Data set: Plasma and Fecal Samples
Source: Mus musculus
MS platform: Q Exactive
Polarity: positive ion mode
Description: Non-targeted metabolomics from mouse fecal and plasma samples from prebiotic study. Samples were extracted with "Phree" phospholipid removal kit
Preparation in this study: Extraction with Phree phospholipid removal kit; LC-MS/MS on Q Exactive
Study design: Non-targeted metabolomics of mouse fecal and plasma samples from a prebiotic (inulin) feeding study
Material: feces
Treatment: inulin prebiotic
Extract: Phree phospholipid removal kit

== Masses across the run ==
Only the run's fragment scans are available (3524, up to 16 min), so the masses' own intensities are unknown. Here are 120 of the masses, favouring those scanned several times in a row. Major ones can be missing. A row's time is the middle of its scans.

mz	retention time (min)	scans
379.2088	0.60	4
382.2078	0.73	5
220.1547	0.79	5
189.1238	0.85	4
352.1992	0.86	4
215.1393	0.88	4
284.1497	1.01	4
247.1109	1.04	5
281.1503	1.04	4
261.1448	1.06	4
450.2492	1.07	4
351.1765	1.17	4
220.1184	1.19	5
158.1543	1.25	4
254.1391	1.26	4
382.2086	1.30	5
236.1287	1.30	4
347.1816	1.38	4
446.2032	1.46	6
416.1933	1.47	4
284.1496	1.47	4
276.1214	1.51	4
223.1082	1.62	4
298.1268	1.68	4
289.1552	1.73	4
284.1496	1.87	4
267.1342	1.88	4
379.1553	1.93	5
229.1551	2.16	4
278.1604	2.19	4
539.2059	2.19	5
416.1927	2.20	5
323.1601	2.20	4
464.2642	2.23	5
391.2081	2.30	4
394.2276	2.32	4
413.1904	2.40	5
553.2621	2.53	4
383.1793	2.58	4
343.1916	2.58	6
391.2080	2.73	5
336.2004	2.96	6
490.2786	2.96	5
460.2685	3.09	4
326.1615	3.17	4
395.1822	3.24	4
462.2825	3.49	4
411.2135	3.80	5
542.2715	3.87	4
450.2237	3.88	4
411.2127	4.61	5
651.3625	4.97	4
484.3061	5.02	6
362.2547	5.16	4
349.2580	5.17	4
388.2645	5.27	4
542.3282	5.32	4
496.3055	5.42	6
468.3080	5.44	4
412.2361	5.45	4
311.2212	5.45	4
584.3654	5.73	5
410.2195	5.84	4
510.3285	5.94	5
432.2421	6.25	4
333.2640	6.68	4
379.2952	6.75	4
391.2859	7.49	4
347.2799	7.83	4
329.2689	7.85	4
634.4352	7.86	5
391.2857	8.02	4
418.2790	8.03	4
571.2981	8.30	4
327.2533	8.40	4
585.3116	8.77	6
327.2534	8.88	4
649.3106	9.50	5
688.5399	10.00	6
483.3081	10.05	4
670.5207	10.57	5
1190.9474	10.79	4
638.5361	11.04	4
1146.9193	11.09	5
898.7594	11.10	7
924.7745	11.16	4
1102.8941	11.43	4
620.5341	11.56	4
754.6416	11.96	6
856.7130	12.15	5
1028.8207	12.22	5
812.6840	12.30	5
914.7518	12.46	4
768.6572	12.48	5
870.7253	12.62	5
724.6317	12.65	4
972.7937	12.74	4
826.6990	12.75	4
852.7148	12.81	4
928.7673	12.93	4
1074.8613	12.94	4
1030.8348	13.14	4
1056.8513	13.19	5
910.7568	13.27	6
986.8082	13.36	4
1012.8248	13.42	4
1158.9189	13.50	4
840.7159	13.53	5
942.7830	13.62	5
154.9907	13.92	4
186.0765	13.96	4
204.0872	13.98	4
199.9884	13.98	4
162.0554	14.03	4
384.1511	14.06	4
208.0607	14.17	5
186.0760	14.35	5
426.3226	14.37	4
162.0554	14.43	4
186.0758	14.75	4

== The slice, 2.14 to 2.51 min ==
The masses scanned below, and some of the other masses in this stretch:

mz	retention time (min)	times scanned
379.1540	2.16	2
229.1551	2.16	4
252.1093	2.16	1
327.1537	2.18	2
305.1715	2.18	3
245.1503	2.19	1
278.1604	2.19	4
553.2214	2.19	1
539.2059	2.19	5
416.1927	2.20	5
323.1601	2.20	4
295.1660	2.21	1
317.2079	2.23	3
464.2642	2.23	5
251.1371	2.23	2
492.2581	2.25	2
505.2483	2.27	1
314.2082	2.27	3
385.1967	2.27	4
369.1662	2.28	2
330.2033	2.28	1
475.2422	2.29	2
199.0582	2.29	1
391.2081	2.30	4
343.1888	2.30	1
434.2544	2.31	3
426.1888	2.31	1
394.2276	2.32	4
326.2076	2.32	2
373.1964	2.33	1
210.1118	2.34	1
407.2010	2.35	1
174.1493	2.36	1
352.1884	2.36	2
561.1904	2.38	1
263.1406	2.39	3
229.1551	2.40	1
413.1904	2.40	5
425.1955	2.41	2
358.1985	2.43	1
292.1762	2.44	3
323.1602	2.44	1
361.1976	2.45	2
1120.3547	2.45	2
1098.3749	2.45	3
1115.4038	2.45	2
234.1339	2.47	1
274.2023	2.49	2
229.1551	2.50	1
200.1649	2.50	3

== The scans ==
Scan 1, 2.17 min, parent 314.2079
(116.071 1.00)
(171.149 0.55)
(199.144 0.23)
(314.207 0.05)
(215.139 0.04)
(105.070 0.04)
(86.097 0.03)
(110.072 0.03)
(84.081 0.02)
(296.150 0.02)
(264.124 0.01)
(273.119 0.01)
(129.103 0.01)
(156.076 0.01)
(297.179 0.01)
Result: [M+H]+ of C15H27N3O4; a weak lead is Val-Val-Pro, CC(C)C(N)C(=O)NC(C(=O)N1CCCC1C(=O)O)C(C)C or something close to it. Likely class: Carboxylic acids and derivatives.

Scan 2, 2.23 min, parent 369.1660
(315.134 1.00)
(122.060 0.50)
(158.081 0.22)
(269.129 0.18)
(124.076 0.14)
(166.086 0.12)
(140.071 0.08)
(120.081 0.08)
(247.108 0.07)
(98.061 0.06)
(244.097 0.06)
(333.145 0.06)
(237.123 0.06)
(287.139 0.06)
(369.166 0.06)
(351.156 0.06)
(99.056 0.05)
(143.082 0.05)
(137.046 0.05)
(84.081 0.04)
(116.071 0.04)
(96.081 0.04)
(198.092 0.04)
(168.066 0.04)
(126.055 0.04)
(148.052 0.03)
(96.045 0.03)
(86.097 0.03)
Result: Mass differences fit 3 H2O to 315.134, C8H13NO5 to 166.086. Tentative composition C17H25N2O7+.

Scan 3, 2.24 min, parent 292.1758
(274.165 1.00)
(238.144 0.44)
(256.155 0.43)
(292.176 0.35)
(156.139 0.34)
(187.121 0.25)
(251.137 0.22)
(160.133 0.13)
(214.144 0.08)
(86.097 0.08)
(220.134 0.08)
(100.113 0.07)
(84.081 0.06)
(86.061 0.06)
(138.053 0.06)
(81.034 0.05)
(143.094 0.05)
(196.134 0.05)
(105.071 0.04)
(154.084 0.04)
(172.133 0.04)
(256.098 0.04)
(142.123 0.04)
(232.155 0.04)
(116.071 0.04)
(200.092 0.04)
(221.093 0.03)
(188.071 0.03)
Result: C13H26NO6+ fits the precursor's mass; [M+H]+ of C13H25NO6. Structure not assigned.

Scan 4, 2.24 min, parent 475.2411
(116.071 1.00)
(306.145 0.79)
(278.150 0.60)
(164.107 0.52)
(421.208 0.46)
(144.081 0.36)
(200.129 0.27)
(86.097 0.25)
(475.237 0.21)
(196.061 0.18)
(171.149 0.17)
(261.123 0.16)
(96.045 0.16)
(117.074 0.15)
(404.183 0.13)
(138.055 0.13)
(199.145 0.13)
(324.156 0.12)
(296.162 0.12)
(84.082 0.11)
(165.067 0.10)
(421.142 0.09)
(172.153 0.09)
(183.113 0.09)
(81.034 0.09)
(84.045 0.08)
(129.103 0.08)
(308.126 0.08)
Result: Mass differences fit 3 H2O to 421.208. Small ions: 144.081 C10H10N+, 116.071 C5H10NO2+, 96.045 C5H6NO+, 86.097 C5H12N+, 84.082 C5H10N+.

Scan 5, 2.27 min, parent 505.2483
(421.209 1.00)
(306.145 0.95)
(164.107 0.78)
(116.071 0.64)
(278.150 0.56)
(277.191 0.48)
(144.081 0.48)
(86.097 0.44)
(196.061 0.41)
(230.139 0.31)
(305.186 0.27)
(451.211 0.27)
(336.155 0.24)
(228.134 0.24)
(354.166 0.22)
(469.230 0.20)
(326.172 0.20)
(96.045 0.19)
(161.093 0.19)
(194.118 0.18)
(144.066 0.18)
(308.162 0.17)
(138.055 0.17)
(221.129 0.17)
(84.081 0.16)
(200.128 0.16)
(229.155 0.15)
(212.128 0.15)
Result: Tentative composition C21H37N4O10+.

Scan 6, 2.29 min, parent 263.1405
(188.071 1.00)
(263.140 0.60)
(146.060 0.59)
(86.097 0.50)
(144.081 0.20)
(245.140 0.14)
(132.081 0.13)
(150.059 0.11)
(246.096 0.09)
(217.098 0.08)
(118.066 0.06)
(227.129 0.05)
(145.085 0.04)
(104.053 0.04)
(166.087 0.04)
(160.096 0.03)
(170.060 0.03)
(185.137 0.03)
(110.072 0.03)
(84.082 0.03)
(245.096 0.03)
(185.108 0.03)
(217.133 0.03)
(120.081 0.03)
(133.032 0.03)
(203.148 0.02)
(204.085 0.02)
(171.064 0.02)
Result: Likely formula C14H18N2O3 ([M+H]+, ion C14H19N2O3+).

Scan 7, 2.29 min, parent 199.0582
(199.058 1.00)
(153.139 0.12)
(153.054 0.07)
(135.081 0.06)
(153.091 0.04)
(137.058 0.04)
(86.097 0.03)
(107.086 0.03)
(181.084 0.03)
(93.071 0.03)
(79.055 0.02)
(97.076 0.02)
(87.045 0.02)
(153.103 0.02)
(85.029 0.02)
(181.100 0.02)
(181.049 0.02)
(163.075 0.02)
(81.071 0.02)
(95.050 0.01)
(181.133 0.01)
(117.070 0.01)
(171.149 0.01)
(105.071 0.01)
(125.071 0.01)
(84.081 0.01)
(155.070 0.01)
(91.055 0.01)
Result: Mass differences fit H2O to 181.049, CH2O2 to 153.054. Small ions: 125.071 C6H9N2O+, 87.045 C4H7O2+, 85.029 C4H5O2+.

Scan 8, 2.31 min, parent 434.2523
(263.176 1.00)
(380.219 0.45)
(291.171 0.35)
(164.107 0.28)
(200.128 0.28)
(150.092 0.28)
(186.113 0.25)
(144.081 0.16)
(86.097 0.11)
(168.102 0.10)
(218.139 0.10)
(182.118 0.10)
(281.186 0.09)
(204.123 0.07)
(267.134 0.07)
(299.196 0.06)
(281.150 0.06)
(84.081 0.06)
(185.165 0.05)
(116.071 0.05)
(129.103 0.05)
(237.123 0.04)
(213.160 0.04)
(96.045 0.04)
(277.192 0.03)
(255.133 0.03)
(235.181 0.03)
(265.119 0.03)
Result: Small ions: 144.081 C10H10N+, 116.071 C5H10NO2+, 86.097 C5H12N+, 84.081 C5H10N+.

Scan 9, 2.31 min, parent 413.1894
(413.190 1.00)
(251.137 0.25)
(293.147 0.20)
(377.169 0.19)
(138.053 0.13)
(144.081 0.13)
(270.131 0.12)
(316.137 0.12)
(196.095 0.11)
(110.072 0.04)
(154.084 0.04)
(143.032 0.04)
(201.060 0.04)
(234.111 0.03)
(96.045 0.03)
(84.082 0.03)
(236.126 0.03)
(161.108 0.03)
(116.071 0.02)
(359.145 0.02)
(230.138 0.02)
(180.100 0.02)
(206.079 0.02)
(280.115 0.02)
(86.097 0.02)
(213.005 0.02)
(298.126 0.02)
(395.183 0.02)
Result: Peaks explained: 316.137 C12H23NNaO7+, 293.147 C13H22N2NaO4+, 270.131 C11H21NNaO5+, 251.137 C11H20N2NaO3+, 144.081 C10H10N+, 138.053 C5H9NNaO2+. Likely formula C17H30N2O8 ([M+Na]+, ion C17H30N2NaO8+). Likely class: Carboxylic acids and derivatives.

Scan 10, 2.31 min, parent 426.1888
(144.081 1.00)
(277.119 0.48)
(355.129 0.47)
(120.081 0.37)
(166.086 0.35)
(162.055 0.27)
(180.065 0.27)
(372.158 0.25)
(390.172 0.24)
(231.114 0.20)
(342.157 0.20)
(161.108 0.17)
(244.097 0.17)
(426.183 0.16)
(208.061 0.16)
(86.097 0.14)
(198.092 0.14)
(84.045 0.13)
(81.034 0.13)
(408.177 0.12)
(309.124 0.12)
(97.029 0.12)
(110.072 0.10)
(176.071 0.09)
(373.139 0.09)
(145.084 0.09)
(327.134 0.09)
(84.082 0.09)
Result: Mass differences fit 3 H2O to 372.158. Small ions: 161.108 C10H13N2+, 144.081 C10H10N+, 120.081 C8H10N+, 86.097 C5H12N+, 84.045 C4H6NO+. Candidate ion formulas, none certain: C19H28N3O8+, score 0.18.

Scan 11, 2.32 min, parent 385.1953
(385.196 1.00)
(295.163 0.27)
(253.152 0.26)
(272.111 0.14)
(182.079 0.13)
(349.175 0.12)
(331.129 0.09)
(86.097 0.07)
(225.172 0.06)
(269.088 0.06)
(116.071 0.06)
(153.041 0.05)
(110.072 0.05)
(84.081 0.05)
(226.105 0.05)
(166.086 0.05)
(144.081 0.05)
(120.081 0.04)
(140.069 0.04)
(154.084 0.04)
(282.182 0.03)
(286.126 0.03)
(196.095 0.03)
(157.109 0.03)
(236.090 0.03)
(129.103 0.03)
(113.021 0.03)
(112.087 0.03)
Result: Mass differences fit 2 H2O to 349.175, C5H8O4 to 253.152. Tentative composition C16H30N2NaO7+.

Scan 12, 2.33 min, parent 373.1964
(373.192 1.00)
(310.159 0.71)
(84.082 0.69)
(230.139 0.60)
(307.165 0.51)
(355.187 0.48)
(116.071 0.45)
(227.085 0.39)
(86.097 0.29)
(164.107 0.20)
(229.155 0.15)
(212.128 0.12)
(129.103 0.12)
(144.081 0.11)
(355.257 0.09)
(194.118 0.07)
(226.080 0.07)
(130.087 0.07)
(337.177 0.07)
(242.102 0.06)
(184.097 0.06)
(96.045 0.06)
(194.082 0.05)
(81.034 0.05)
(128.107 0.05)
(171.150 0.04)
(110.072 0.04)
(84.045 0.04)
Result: Mass differences fit H2O to 355.187. Small ions: 144.081 C10H10N+, 129.103 C6H13N2O+, 116.071 C5H10NO2+, 86.097 C5H12N+, 84.082 C5H10N+.

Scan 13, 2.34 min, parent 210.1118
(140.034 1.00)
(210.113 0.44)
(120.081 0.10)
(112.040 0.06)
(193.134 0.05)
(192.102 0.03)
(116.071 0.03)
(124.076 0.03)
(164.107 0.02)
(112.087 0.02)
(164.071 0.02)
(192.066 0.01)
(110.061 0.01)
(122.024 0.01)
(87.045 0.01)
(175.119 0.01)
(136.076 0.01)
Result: Likely formula C11H15NO3 ([M+H]+, ion C11H16NO3+). Likely class: Pyridines and derivatives.
Possible structures for C11H15NO3 [M+H]+ (probability): CC(C)CCOC(=O)c1cccnc1O (in silico) (0.14) | CCC(C)COC(=O)c1cccnc1O (in silico) (0.04) | CC(C)C(C)OC(=O)c1cccnc1O (in silico) (0.03) | something else (0.79)

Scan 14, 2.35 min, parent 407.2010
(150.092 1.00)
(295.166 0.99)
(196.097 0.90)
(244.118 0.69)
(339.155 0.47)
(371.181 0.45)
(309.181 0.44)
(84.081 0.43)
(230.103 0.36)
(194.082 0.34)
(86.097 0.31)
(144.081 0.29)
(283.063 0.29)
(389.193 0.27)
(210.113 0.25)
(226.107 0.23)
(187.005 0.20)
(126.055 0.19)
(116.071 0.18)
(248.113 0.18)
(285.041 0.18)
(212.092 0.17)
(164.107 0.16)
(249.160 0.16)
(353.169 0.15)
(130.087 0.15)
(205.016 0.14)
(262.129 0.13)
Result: Mass differences fit 2 H2O to 371.181, 3 H2O to 353.169. Small ions: 144.081 C10H10N+, 126.055 C6H8NO2+, 116.071 C5H10NO2+, 86.097 C5H12N+, 84.081 C5H10N+. Candidate ion formulas, none certain: C17H31N2O9+, score 0.30.

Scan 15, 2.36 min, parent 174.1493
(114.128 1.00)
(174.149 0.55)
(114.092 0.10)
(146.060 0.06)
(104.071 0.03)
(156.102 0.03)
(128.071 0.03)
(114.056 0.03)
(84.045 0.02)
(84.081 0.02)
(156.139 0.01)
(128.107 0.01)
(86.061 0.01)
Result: Likely formula C9H19NO2 ([M+H]+, ion C9H20NO2+). Likely class: Carboxylic acids and derivatives.
Possible structures for C9H19NO2 [M+H]+ (probability): 3-(3-methylbutylamino)butanoic acid, CC(C)CCNC(C)CC(=O)O (0.13) | 3-(pentan-2-ylamino)butanoic acid, CCCC(C)NC(C)CC(=O)O (0.03) | something else (0.84)

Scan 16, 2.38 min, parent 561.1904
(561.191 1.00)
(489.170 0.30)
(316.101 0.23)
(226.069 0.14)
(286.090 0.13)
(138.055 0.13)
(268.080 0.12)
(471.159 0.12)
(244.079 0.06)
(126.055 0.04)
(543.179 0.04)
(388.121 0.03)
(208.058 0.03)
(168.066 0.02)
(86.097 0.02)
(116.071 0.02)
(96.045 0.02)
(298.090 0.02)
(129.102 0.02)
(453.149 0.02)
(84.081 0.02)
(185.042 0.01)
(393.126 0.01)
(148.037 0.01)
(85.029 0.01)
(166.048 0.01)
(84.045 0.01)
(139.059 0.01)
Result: Mass differences fit H2O to 543.179. Assigned ions: 489.170 C18H30N2NaO12+, 316.101 C11H19NNaO8+. Likely formula C21H34N2O14 ([M+Na]+, ion C21H34N2NaO14+). Likely class: Organooxygen compounds.
Possible structures for C21H34N2O14 [M+Na]+ (probability): (DAG)(NAM)-None, CC(=O)NC1C(OC2C(CO)OC(O)C(NC(C)=O)C2OC(C)C(=O)O)OC(COC(C)=O)C(O)C1O (0.19) | CC(=O)NC1C(OC2C(CO)OC(O)C(NC(C)=O)C2OC(C)C(=O)O)OC(CO)C(OC(C)=O)C1O (in silico) (0.03) | something else (0.78)

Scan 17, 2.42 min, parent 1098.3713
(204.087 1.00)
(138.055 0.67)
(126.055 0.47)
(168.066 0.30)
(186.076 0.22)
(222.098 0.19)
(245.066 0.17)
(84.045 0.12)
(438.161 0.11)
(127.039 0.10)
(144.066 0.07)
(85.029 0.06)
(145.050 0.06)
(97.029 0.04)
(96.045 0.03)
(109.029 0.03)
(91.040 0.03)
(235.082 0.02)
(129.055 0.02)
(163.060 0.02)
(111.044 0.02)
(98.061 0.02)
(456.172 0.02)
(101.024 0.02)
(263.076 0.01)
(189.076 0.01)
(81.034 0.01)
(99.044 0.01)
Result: Small ions: 144.066 C6H10NO3+, 127.039 C6H7O3+, 126.055 C6H8NO2+, 85.029 C4H5O2+, 84.045 C4H6NO+.

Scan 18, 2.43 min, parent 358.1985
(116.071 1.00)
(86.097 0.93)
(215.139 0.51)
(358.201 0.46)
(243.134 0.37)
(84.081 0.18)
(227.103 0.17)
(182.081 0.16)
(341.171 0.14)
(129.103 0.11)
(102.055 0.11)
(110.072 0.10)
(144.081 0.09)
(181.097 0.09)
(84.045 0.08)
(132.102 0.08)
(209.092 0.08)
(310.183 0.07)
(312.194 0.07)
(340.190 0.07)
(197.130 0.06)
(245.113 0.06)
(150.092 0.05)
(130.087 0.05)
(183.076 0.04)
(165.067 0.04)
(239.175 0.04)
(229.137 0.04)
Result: Likely formula C16H27N3O6 ([M+H]+, ion C16H28N3O6+). Likely class: Carboxylic acids and derivatives.
Possible structures for C16H27N3O6 [M+H]+ (probability): Glu-Ile-Pro, CCC(C)C(NC(=O)C(N)CCC(=O)O)C(=O)N1CCCC1C(=O)O (0.05) | Glu-Leu-Pro, CC(C)CC(NC(=O)C(N)CCC(=O)O)C(=O)N1CCCC1C(=O)O (0.05) | Ile-Glu-Pro, CCC(C)C(N)C(=O)NC(CCC(=O)O)C(=O)N1CCCC1C(=O)O (0.04) | Leu-Glu-Pro, CC(C)CC(N)C(=O)NC(CCC(=O)O)C(=O)N1CCCC1C(=O)O (0.04) | something else (0.82)

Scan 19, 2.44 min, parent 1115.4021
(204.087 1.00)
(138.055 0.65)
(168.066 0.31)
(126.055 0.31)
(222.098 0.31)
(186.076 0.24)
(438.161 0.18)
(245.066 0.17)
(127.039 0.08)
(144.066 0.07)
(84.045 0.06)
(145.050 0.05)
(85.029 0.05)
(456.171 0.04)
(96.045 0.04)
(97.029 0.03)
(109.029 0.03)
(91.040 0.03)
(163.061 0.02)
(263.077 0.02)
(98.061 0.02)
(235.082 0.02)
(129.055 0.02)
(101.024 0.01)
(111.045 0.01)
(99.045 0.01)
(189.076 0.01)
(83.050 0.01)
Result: Small ions: 144.066 C6H10NO3+, 126.055 C6H8NO2+, 84.045 C4H6NO+.

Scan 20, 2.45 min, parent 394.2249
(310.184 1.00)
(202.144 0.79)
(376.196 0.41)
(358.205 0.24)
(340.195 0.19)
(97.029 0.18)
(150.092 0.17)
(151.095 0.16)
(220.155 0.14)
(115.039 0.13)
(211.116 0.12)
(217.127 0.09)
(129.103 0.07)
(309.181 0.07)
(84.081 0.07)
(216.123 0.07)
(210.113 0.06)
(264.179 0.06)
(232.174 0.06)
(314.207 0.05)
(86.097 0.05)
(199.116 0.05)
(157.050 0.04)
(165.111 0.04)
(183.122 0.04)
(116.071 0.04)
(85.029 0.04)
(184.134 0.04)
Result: Mass differences fit 2 H2O to 358.205, 3 H2O to 340.195. Small ions: 115.039 C5H7O3+, 97.029 C5H5O2+, 84.081 C5H10N+.

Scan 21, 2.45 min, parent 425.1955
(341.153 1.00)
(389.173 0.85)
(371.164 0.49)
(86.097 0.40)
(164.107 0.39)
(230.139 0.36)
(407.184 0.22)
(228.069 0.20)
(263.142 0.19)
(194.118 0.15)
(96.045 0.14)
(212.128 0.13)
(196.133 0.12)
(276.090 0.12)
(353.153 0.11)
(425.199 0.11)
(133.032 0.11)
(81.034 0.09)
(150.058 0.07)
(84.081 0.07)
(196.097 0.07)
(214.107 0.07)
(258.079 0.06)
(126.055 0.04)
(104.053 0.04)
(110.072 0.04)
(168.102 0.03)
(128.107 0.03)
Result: Mass differences fit H2O to 407.184, 3 H2O to 371.164, C6H10O5 to 263.142. Assigned ions: 371.164 C17H27N2O5S+, 341.153 C16H25N2O4S+. Tentative composition C17H33N2O8S+.

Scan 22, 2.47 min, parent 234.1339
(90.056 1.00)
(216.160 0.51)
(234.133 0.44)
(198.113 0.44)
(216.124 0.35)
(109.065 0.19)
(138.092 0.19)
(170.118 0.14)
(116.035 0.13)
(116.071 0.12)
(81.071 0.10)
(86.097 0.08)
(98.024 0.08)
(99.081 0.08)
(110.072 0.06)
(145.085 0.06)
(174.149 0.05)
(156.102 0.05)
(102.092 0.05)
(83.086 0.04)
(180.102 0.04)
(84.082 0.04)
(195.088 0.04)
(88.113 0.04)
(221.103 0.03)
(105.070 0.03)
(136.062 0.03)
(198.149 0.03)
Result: Likely formula C10H19NO5 ([M+H]+, ion C10H20NO5+).
Possible structures for C10H19NO5 [M+H]+ (probability): CC(O)C(C)(C)C(O)C(=O)NCCC(=O)O (0.35) | something else (0.65)

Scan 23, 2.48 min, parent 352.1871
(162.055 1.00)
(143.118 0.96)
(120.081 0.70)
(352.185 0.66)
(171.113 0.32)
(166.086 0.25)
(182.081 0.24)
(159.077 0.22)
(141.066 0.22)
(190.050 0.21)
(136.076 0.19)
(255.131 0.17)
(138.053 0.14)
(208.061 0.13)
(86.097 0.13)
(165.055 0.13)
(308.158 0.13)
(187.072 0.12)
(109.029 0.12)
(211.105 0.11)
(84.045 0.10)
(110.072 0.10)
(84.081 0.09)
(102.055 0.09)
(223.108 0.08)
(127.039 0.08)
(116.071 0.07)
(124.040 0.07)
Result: Small ions: 159.077 C6H11N2O3+, 141.066 C6H9N2O2+, 120.081 C8H10N+, 109.029 C6H5O2+, 86.097 C5H12N+. Candidate ion formulas, none certain: C17H26N3O5+, score 0.42.

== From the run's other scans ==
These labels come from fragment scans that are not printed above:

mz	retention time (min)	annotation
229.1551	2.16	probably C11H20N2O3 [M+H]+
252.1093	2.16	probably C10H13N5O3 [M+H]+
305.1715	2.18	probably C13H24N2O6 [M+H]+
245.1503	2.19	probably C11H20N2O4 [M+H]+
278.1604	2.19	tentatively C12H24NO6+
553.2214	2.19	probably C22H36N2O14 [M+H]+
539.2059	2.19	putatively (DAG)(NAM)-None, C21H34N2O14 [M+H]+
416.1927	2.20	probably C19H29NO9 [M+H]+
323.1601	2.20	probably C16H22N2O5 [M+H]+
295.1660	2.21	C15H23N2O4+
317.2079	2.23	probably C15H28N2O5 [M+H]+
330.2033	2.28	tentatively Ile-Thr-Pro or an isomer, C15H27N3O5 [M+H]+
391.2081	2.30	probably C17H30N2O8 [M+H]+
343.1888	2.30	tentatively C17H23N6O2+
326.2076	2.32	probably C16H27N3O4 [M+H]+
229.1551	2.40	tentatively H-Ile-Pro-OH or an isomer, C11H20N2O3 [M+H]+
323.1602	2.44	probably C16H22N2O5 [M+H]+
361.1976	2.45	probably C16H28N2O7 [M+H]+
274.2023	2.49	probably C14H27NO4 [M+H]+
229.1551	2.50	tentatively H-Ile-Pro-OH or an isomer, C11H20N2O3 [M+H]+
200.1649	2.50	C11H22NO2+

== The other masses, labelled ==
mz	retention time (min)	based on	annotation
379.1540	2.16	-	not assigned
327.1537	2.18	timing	probably [M+Na]+ of the molecule that gives 305.1715 (C13H24N2O6)
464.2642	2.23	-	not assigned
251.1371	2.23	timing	probably [M+Na]+ of the molecule that gives 229.1551 (C11H20N2O3)
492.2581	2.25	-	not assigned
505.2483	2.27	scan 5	tentatively C21H37N4O10+
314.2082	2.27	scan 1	tentatively Val-Val-Pro or an isomer, C15H27N3O4 [M+H]+
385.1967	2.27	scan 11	tentatively C16H30N2NaO7+
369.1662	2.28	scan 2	tentatively C17H25N2O7+
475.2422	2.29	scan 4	not assigned
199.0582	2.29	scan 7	not assigned
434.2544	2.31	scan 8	not assigned
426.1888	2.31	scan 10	not assigned
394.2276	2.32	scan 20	not assigned
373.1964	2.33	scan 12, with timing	probably [M+H-H2O]+ of the molecule that gives 391.2081 (C17H30N2O8)
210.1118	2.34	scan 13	probably C11H15NO3 [M+H]+
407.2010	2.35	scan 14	not assigned
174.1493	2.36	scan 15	probably C9H19NO2 [M+H]+
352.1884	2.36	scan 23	not assigned
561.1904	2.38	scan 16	probably C21H34N2O14 [M+Na]+
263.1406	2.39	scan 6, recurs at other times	probably C14H18N2O3 [M+H]+ (perhaps background, or a peak's tail)
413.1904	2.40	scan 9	probably C17H30N2O8 [M+Na]+
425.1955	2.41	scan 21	tentatively C17H33N2O8S+
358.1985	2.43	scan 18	probably C16H27N3O6 [M+H]+
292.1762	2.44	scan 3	probably C13H25NO6 [M+H]+
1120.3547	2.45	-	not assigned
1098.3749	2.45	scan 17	not assigned
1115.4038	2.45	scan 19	not assigned
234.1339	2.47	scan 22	probably C10H19NO5 [M+H]+

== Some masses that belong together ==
- At 2.16 min, 2 masses probably come from one molecule, C11H20N2O3: 229.1551 [M+H]+ and 251.1371 [M+Na]+.
- At 2.18 min, 2 masses probably come from one molecule, C13H24N2O6: 305.1715 [M+H]+ and 327.1537 [M+Na]+.
- At 2.30 min, 2 masses probably come from one molecule, C17H30N2O8: 391.2081 [M+H]+ and 373.1964 [M+H-H2O]+.